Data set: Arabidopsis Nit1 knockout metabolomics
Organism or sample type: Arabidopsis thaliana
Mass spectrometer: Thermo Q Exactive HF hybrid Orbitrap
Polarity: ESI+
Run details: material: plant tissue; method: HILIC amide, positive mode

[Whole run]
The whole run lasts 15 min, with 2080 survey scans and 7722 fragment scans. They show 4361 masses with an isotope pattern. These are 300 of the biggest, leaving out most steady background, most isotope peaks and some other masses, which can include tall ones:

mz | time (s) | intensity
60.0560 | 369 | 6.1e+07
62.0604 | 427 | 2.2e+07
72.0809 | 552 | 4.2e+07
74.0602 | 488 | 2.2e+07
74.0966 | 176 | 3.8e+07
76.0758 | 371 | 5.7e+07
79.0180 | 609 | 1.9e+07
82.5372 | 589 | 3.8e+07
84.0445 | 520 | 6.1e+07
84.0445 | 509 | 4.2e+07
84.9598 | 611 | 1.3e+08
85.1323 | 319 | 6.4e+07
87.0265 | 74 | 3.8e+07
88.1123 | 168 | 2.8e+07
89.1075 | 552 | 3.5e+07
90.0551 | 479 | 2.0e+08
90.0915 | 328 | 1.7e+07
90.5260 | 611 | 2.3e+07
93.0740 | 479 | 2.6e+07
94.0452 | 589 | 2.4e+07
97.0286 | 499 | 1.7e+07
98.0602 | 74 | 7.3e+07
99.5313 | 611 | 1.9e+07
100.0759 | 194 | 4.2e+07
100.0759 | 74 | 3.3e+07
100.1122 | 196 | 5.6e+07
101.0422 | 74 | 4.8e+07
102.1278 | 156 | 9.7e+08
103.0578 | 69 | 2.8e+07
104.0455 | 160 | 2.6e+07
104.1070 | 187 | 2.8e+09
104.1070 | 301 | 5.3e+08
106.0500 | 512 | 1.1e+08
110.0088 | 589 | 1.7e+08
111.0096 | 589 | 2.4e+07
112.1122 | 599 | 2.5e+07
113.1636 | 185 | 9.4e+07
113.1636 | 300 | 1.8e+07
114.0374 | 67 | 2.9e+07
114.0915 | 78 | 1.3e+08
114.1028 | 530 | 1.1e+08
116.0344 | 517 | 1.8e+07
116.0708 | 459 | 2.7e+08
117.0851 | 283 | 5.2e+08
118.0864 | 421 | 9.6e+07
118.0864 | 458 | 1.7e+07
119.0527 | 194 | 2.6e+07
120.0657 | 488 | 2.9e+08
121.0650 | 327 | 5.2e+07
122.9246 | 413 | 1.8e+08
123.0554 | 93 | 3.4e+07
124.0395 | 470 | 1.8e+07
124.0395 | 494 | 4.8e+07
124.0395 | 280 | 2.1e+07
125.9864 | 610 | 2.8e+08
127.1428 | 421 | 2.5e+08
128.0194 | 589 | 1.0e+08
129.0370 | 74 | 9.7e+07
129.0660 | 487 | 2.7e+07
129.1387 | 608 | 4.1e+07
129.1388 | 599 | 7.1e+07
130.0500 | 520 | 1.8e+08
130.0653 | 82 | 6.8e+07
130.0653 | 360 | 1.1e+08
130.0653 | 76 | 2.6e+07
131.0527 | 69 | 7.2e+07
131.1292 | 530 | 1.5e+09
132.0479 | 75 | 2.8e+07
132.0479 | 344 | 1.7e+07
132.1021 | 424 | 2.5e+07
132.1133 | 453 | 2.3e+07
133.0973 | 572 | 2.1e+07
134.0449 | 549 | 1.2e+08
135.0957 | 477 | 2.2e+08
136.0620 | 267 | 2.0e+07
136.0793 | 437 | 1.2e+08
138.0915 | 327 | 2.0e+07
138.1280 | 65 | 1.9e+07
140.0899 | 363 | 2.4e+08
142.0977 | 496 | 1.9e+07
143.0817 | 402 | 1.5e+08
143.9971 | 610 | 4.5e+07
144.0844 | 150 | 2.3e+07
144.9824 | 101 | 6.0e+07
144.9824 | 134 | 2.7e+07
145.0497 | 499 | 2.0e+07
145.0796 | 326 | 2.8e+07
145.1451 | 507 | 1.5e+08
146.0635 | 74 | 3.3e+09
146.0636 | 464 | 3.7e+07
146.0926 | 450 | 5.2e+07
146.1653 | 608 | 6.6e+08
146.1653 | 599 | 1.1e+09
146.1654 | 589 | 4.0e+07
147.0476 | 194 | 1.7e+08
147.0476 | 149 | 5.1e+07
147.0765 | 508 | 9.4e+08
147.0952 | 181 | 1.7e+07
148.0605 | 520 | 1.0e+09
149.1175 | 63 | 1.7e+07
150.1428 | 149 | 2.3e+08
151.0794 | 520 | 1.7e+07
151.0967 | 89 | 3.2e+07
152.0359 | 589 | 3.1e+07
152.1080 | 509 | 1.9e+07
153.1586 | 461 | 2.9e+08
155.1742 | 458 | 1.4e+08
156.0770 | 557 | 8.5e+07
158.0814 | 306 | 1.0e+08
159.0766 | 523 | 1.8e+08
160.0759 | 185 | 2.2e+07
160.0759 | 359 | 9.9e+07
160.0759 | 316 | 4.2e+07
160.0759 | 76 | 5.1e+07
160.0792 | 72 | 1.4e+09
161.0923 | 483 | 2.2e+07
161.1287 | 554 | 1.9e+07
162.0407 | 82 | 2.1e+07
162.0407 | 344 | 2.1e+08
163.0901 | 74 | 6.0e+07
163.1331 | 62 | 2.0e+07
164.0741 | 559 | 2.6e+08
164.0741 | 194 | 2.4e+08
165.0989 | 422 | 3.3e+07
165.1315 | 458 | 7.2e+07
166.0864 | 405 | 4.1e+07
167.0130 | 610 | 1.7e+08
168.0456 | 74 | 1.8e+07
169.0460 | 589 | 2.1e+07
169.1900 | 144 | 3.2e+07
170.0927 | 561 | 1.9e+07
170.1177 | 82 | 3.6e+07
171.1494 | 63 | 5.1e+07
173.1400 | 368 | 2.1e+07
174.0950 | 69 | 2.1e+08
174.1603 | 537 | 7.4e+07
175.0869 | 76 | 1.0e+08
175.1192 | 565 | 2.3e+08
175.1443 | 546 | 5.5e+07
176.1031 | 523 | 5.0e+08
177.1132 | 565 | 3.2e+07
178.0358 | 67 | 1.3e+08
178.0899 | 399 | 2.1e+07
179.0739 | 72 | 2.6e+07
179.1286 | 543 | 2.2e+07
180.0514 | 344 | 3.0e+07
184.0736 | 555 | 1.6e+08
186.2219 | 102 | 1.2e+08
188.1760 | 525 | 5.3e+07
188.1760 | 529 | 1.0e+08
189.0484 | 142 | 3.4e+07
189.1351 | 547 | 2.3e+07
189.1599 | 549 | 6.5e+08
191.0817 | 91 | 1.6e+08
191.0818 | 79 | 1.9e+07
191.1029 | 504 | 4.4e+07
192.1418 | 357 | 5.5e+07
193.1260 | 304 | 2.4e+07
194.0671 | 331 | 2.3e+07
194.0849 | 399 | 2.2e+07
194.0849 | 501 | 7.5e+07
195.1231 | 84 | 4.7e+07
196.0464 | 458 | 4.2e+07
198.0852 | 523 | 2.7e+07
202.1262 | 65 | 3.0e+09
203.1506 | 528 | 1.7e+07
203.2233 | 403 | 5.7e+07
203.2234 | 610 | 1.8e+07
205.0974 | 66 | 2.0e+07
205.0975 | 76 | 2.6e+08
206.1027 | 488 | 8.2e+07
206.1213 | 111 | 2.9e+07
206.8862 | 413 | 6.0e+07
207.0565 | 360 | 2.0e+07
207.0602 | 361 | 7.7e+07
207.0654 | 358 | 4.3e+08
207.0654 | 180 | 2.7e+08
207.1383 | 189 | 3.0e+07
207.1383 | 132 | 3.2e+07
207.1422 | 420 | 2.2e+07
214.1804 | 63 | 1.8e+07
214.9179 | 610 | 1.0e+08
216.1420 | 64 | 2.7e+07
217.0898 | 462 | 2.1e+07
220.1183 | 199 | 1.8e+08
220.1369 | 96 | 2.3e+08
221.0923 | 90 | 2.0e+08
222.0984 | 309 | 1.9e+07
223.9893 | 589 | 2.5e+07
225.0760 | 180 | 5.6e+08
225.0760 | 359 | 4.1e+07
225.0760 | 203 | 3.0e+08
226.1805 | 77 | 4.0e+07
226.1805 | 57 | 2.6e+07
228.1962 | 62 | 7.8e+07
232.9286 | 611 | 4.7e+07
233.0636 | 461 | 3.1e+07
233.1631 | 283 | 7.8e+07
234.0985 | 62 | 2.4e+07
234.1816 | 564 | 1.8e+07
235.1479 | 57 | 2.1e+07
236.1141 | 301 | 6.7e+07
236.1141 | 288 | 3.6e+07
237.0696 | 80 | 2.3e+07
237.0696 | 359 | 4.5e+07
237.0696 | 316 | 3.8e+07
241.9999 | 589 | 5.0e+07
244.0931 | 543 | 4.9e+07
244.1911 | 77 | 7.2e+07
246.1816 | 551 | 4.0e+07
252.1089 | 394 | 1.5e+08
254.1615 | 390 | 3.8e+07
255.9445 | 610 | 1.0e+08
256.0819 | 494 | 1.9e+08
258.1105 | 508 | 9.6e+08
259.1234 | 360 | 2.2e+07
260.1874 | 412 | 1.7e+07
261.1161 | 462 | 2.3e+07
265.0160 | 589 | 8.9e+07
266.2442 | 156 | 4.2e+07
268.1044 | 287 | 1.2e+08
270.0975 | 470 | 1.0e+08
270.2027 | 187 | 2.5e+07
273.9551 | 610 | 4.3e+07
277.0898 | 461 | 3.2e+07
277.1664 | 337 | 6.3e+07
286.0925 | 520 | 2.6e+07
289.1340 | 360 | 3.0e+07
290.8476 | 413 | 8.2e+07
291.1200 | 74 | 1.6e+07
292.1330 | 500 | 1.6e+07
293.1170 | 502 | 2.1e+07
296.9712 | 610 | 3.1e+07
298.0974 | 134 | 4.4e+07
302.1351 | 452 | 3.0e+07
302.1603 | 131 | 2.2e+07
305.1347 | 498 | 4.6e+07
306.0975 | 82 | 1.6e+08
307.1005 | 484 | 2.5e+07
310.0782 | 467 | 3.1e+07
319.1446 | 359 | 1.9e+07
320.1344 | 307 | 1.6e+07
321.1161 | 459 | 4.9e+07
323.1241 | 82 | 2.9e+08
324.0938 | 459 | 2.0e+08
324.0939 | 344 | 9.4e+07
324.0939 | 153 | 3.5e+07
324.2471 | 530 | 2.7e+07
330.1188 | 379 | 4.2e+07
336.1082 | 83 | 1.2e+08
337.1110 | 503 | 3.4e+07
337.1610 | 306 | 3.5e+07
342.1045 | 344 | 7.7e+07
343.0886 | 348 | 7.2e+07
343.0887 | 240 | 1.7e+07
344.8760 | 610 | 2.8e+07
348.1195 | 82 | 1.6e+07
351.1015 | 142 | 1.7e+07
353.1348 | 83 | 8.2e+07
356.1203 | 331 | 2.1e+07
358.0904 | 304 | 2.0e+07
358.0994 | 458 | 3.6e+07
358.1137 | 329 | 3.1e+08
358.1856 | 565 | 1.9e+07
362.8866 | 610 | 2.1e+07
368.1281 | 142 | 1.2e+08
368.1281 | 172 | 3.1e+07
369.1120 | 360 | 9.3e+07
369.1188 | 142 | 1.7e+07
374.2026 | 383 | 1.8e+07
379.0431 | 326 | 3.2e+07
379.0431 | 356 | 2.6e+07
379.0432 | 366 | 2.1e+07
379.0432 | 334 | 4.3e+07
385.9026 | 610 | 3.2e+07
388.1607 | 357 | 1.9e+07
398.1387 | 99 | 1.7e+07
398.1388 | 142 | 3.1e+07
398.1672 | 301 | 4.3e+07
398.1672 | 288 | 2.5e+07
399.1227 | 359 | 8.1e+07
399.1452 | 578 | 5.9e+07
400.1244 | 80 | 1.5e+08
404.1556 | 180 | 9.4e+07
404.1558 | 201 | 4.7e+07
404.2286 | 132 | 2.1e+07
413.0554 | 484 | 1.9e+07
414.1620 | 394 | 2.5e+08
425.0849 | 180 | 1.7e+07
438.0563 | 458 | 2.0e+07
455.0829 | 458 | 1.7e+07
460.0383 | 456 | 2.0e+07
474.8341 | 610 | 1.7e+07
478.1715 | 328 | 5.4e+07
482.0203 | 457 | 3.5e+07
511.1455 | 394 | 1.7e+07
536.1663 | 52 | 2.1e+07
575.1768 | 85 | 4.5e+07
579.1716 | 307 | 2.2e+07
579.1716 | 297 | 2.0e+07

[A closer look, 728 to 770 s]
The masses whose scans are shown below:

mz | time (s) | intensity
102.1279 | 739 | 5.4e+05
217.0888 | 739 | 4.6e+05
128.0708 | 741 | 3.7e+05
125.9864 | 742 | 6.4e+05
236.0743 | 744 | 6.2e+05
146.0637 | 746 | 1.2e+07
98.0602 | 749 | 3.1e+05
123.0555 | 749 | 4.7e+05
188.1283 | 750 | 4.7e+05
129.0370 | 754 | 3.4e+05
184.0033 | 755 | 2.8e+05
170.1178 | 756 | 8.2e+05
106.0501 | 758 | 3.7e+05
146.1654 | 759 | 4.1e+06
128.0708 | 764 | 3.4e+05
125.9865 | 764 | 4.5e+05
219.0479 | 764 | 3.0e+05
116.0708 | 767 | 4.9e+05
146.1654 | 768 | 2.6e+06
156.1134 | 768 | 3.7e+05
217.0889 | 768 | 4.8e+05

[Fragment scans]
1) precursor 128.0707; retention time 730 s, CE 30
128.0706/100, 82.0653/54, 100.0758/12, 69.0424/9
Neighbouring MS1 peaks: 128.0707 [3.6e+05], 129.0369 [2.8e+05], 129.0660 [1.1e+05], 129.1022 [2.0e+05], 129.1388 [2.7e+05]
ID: Tentative composition C6H10NO2+. Class: Carboxylic acids and derivatives.
Possible structures for C6H9NO2 [M+H]+ (probability):
  0.08 5-methylidenepyrrolidine-2-carboxylic acid, C=C1CCC(C(=O)O)N1
  0.04 2-azabicyclo[3.1.0]hexan-1-yl formate, O=COC12CC1CCN2
  0.88 something else
Peak assignments:
  82.0653 C5H8N+ (CH2O2 lost)
  100.0758 C5H10NO+ (CO lost)
  128.0706 C6H10NO2+ (precursor)

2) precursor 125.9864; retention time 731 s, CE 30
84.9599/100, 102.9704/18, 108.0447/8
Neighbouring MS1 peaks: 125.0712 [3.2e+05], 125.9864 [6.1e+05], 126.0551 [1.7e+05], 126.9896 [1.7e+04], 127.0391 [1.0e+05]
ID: Reads as calcium adduct ion (CaC3H4NO2+).

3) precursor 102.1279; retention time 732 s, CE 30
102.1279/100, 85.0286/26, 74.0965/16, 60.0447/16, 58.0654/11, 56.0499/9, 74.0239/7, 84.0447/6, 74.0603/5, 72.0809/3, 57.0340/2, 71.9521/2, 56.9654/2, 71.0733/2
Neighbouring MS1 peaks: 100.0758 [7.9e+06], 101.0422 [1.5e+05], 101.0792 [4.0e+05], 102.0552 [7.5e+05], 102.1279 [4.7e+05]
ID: Composition C6H16N+; not identified further. The spectrum may be mixed.

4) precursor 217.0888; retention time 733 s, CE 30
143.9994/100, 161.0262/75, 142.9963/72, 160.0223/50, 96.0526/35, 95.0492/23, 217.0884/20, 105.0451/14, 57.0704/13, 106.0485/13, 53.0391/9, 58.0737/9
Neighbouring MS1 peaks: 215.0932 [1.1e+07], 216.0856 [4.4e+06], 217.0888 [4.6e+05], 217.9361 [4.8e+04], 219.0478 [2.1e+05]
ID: Reads as magnesium adduct ion (MgC4H16N3O4Na+).

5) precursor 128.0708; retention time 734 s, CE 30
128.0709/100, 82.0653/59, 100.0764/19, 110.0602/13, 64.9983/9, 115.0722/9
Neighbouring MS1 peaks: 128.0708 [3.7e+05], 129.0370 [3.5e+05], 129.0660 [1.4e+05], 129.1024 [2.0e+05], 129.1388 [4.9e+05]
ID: Ion C6H10NO2+, likely [M+H]+ of C6H9NO2; structure open.
Peak assignments:
  82.0653 C5H8N+ (CH2O2 lost)
  100.0764 C5H10NO+ (CO lost)
  110.0602 C6H8NO+ (H2O lost)
  128.0709 C6H10NO2+ (precursor)

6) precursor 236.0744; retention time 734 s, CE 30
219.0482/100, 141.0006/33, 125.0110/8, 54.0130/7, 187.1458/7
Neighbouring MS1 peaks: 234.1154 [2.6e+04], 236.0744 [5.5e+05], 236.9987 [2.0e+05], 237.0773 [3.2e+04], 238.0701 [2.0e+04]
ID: Tentative composition C12H14NO2S+.
Peak assignments:
  141.0006 C6H5O2S+ (C6H9N lost)
  219.0482 C12H11O2S+ (NH3 lost)

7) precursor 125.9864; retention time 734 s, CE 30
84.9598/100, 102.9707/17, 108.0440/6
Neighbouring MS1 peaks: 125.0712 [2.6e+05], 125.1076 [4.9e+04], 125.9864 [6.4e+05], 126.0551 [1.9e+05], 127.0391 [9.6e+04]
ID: Reads as calcium adduct ion (CaC3H4NO2+).

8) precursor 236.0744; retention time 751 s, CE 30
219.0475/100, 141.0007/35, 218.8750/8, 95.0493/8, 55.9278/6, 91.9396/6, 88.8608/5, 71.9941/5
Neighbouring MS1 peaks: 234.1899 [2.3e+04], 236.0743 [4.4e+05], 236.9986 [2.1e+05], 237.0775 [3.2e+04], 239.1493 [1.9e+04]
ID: [M+NH4]+ of C12H10O2S: Diphenylsulfone, O=S(=O)(c1ccccc1)c1ccccc1.
Possible structures for C12H10O2S [M+NH4]+ (probability):
  0.94 Diphenylsulfone, O=S(=O)(c1ccccc1)c1ccccc1
  0.06 something else
Peak assignments:
  95.0493 C6H7O+
  141.0007 C6H5O2S+ (piece *S(=O)(=O)c1ccccc1)
  219.0475 C12H11O2S+ (NH3 lost)

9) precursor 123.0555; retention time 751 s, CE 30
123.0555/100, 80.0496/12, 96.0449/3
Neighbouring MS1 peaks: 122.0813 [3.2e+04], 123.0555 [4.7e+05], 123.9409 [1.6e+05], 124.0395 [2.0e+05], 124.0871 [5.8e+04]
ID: [M+H]+ of C6H6N2O: Nicotinamide, NC(=O)c1cccnc1. Class: Pyridines and derivatives.
Possible structures for C6H6N2O [M+H]+ (probability):
  0.91 Nicotinamide, NC(=O)c1cccnc1
  0.09 something else
Peak assignments:
  80.0496 C5H6N+ (HNCO lost)
  96.0449 C5H6NO+ (HCN lost)
  123.0555 C6H7N2O+ (precursor)

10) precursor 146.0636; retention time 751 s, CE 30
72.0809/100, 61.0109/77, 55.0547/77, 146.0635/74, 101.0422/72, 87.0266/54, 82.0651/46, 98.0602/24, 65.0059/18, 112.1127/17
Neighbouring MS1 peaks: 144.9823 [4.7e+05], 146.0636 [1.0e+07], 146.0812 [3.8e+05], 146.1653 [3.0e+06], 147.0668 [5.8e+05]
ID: Composition C6H12NOS+; not identified further. Class: Sulfoxides.
Peak assignments:
  55.0547 C4H7+ (C2H5NOS lost)
  61.0109 C2H5S+ (C4H7NO lost)
  65.0059 CH5OS+ (C5H7N lost)
  72.0809 C4H10N+ (C2H2OS lost)
  82.0651 C5H8N+ (CH4OS lost)
  87.0266 C4H7S+ (C2H5NO lost)
  98.0602 C5H8NO+ (CH4S lost)
  101.0422 C5H9S+ (CH3NO lost)
  146.0635 C6H12NOS+ (precursor)

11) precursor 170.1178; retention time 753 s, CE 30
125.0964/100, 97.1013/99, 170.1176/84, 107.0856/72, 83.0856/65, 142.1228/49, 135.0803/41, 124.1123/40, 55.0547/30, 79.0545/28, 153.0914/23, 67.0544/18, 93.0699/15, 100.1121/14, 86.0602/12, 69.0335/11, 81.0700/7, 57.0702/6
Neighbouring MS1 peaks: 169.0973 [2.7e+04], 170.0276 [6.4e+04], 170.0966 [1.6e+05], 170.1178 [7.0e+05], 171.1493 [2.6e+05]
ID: Composition C9H16NO2+; not identified further.
Peak assignments:
  55.0547 C4H7+
  57.0702 C4H9+
  67.0544 C5H7+
  69.0335 C4H5O+
  79.0545 C6H7+ (C3H9NO2 lost)
  81.0700 C6H9+ (C3H7NO2 lost)
  83.0856 C6H11+ (C3H5NO2 lost)
  86.0602 C4H8NO+ (C5H8O lost)
  93.0699 C7H9+ (C2H7NO2 lost)
  97.1013 C7H13+ (C2H3NO2 lost)
  100.1121 C6H14N+ (C3H2O2 lost)
  107.0856 C8H11+ (CH5NO2 lost)
  124.1123 C8H14N+ (CH2O2 lost)
  125.0964 C8H13O+ (CH3NO lost)
  135.0803 C9H11O+ (H2O + NH3 lost)
  142.1228 C8H16NO+ (CO lost)
  153.0914 C9H13O2+ (NH3 lost)
  170.1176 C9H16NO2+ (precursor)

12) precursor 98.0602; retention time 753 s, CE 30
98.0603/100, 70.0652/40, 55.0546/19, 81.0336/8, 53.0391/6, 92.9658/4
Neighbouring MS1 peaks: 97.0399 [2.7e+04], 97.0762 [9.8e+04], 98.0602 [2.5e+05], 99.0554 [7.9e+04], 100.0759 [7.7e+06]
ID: Composition C5H8NO+; not identified further. May be an in-source fragment.
Peak assignments:
  53.0391 C4H5+ (CH3NO lost)
  55.0546 C4H7+ (HNCO lost)
  70.0652 C4H8N+ (CO lost)
  81.0336 C5H5O+ (NH3 lost)
  98.0603 C5H8NO+ (precursor)

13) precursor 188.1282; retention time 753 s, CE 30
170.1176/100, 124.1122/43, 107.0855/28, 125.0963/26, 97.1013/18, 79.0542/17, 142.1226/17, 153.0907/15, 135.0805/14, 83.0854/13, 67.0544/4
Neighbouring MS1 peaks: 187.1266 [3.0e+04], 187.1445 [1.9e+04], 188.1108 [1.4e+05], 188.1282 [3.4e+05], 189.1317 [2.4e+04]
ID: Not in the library, but it fragments like Azelaic acid (O=C(O)CCCCCCCC(=O)O) offset by -0.9840 = +HN -O. Ion C9H18NO3+, neutral C9H17NO3. The link is tentative.
Peak assignments:
  67.0544 C5H7+
  79.0542 C6H7+
  83.0854 C6H11+
  97.1013 C7H13+ (C2H5NO3 lost)
  107.0855 C8H11+
  124.1122 C8H14N+ (CH2O2 + H2O lost)
  125.0963 C8H13O+ (CH5NO2 lost)
  135.0805 C9H11O+ (2 H2O + NH3 lost)
  142.1226 C8H16NO+ (CH2O2 lost)
  153.0907 C9H13O2+ (H2O + NH3 lost)
  170.1176 C9H16NO2+ (H2O lost)

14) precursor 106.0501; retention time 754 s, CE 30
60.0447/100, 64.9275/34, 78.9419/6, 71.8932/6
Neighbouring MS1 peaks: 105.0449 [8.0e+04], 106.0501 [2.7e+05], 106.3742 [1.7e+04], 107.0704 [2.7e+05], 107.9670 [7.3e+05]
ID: Ion C3H8NO3+, likely [M+H]+ of C3H7NO3; structure open.
Possible structures for C3H7NO3 [M+H]+ (probability):
  0.10 SERINE, NC(CO)C(=O)O
  0.90 something else
Peak assignments:
  60.0447 C2H6NO+ (CH2O2 lost)

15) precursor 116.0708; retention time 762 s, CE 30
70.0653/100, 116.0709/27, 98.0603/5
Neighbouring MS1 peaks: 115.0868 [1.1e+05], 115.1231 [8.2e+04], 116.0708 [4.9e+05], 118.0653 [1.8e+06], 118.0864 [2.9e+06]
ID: Ion C5H10NO2+, likely [M+H]+ of C5H9NO2; structure open. Class: Carboxylic acids and derivatives.
Possible structures for C5H9NO2 [M+H]+ (probability):
  0.30 Proline, O=C(O)C1CCCN1
  0.70 something else
Peak assignments:
  70.0653 C4H8N+ (CH2O2 lost)
  98.0603 C5H8NO+ (H2O lost)
  116.0709 C5H10NO2+ (precursor)

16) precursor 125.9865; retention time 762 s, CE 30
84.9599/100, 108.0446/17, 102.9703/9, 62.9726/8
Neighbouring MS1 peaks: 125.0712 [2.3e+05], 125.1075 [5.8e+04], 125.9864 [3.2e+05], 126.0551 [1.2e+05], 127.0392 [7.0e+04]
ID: Reads as calcium adduct ion (CaC3H4NO2+).

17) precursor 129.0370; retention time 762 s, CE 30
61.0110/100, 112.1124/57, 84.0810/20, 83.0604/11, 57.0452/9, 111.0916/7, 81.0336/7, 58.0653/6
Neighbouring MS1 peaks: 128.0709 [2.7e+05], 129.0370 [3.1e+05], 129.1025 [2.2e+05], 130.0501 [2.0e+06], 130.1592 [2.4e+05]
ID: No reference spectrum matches. No confident formula. Fragments with one fitting formula: 83.0604 C4H7N2+, 81.0336 C5H5O+, 57.0452 C2H5N2+. The spectrum may be mixed.

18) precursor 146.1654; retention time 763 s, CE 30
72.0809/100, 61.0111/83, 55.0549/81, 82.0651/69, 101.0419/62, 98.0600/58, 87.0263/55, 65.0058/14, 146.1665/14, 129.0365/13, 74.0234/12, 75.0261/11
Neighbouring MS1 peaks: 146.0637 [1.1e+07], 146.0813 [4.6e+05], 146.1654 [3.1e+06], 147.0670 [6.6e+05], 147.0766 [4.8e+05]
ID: [M+H]+ of C7H19N3; probably spermidine, NCCCCNCCCN or a near isomer. Some main peaks are unassigned, so the spectrum may be mixed. The spectrum may be mixed.

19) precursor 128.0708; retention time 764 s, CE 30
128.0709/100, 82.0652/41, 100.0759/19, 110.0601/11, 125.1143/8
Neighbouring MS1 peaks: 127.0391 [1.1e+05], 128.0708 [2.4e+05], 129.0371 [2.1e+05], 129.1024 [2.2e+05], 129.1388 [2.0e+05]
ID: Ion C6H10NO2+, likely [M+H]+ of C6H9NO2; structure open.
Peak assignments:
  82.0652 C5H8N+ (CH2O2 lost)
  100.0759 C5H10NO+ (CO lost)
  110.0601 C6H8NO+ (H2O lost)
  128.0709 C6H10NO2+ (precursor)

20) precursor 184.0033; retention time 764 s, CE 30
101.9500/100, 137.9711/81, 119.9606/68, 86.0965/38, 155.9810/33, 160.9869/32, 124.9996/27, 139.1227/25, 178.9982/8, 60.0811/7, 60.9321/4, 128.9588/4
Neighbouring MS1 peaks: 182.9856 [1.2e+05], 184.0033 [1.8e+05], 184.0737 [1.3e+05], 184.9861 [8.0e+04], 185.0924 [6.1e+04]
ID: Reads as inorganic or metal-containing ion.

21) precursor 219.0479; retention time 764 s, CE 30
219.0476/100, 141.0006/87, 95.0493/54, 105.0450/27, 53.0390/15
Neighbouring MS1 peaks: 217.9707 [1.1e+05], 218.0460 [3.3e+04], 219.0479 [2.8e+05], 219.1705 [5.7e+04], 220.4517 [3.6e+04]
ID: Likely Diphenylsulfone, O=S(=O)(c1ccccc1)c1ccccc1 (C12H10O2S, [M+H]+).
Possible structures for C12H10O2S [M+H]+ (probability):
  0.90 Diphenylsulfone, O=S(=O)(c1ccccc1)c1ccccc1
  0.10 something else
Peak assignments:
  53.0390 C4H5+
  95.0493 C6H7O+
  141.0006 C6H5O2S+ (piece *S(=O)(=O)c1ccccc1)
  219.0476 C12H11O2S+ (precursor)

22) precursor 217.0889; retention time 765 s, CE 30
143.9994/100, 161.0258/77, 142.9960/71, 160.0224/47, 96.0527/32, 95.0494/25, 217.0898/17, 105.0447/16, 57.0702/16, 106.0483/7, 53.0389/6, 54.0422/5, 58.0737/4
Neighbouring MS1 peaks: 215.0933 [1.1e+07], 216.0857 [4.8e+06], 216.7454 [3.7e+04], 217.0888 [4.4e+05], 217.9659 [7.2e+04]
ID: Reads as magnesium adduct ion (MgC4H16N3O4Na+).

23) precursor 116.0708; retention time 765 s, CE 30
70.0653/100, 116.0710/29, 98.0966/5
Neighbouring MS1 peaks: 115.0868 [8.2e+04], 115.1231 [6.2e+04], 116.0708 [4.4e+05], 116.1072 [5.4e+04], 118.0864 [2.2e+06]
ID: Likely Proline, O=C(O)C1CCCN1 (C5H9NO2, [M+H]+).
Possible structures for C5H9NO2 [M+H]+ (probability):
  0.80 Proline, O=C(O)C1CCCN1
  0.20 something else
Peak assignments:
  70.0653 C4H8N+ pyrrolinium (proline/pyrrolidine immonium)
  116.0710 C5H10NO2+ (precursor)

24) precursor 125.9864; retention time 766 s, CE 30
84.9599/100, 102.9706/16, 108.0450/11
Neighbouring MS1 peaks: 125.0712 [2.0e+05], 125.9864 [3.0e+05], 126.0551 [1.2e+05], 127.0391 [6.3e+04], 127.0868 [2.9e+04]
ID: Reads as calcium adduct ion (CaC3H4NO2+).

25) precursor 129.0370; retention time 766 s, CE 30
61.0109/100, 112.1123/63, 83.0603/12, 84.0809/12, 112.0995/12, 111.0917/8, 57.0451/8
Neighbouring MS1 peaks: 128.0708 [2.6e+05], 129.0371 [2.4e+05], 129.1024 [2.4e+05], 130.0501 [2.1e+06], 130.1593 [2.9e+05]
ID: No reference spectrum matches. No confident formula. Fragments with one fitting formula: 83.0603 C4H7N2+, 57.0451 C2H5N2+. The spectrum may be mixed.

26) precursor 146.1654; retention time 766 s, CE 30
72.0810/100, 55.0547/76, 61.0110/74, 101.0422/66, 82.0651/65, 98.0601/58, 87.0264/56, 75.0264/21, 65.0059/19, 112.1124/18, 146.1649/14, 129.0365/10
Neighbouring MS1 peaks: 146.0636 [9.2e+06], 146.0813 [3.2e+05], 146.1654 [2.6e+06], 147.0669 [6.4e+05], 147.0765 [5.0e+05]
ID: [M+H]+ of C7H19N3; best candidate, uncertain: spermidine, NCCCCNCCCN. Some main peaks are unassigned, so the spectrum may be mixed. The spectrum may be mixed.

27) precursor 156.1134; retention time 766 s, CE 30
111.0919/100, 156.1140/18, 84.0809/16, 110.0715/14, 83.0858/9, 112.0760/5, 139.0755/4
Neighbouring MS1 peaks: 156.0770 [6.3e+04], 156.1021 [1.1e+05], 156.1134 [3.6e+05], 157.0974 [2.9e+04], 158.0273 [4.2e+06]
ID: Ion C7H14N3O+, likely [M+H]+ of C7H13N3O; structure open. Class: Carboxylic acids and derivatives.
Peak assignments:
  83.0858 C6H11+ (CH3N3O lost)
  84.0809 C5H10N+ (C2H4N2O lost)
  110.0715 C5H8N3+ (C2H6O lost)
  111.0919 C6H11N2+ (CH3NO lost)
  112.0760 C6H10NO+ (CH4N2 lost)
  156.1140 C7H14N3O+ (precursor)

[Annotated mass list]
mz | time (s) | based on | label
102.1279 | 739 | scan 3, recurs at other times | probably C6H16N+ (the spectrum may be mixed) (perhaps background, or a peak's tail)
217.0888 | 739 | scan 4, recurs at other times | probably a magnesium adduct ion (perhaps background, or a peak's tail)
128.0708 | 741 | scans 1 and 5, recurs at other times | probably C6H9NO2 [M+H]+ (perhaps background, or a peak's tail)
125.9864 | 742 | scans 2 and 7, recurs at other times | probably a calcium adduct ion (perhaps background, or a peak's tail)
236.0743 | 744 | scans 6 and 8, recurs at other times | Diphenylsulfone, C12H10O2S [M+NH4]+, usually a lab contaminant (perhaps background, or a peak's tail)
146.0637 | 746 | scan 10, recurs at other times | C6H12NOS+ (perhaps background, or a peak's tail)
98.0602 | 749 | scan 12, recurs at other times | C5H8NO+ (perhaps background, or a peak's tail)
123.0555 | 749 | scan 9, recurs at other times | Nicotinamide, C6H6N2O [M+H]+ (perhaps background, or a peak's tail)
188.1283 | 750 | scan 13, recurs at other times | C9H18NO3+ (perhaps background, or a peak's tail)
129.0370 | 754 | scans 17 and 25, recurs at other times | not assigned (perhaps background, or a peak's tail)
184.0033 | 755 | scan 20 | probably an inorganic or metal-containing ion
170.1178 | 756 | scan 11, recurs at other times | C9H16NO2+ (perhaps background, or a peak's tail)
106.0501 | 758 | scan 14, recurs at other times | probably C3H7NO3 [M+H]+ (perhaps background, or a peak's tail)
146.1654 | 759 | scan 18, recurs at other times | likely spermidine or an isomer, C7H19N3 [M+H]+ (the spectrum may be mixed) (perhaps background, or a peak's tail)
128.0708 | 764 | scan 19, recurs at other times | probably C6H9NO2 [M+H]+ (perhaps background, or a peak's tail)
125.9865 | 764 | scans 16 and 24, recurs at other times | probably a calcium adduct ion (perhaps background, or a peak's tail)
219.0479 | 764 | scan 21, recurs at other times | likely Diphenylsulfone, C12H10O2S [M+H]+, usually a lab contaminant (perhaps background, or a peak's tail)
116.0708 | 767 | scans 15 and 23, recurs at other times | likely Proline, C5H9NO2 [M+H]+ (perhaps background, or a peak's tail)
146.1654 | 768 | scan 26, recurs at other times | tentatively spermidine, C7H19N3 [M+H]+ (the spectrum may be mixed) (perhaps background, or a peak's tail)
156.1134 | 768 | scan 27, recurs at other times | probably C7H13N3O [M+H]+ (perhaps background, or a peak's tail)
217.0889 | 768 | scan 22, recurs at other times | probably a magnesium adduct ion (perhaps background, or a peak's tail)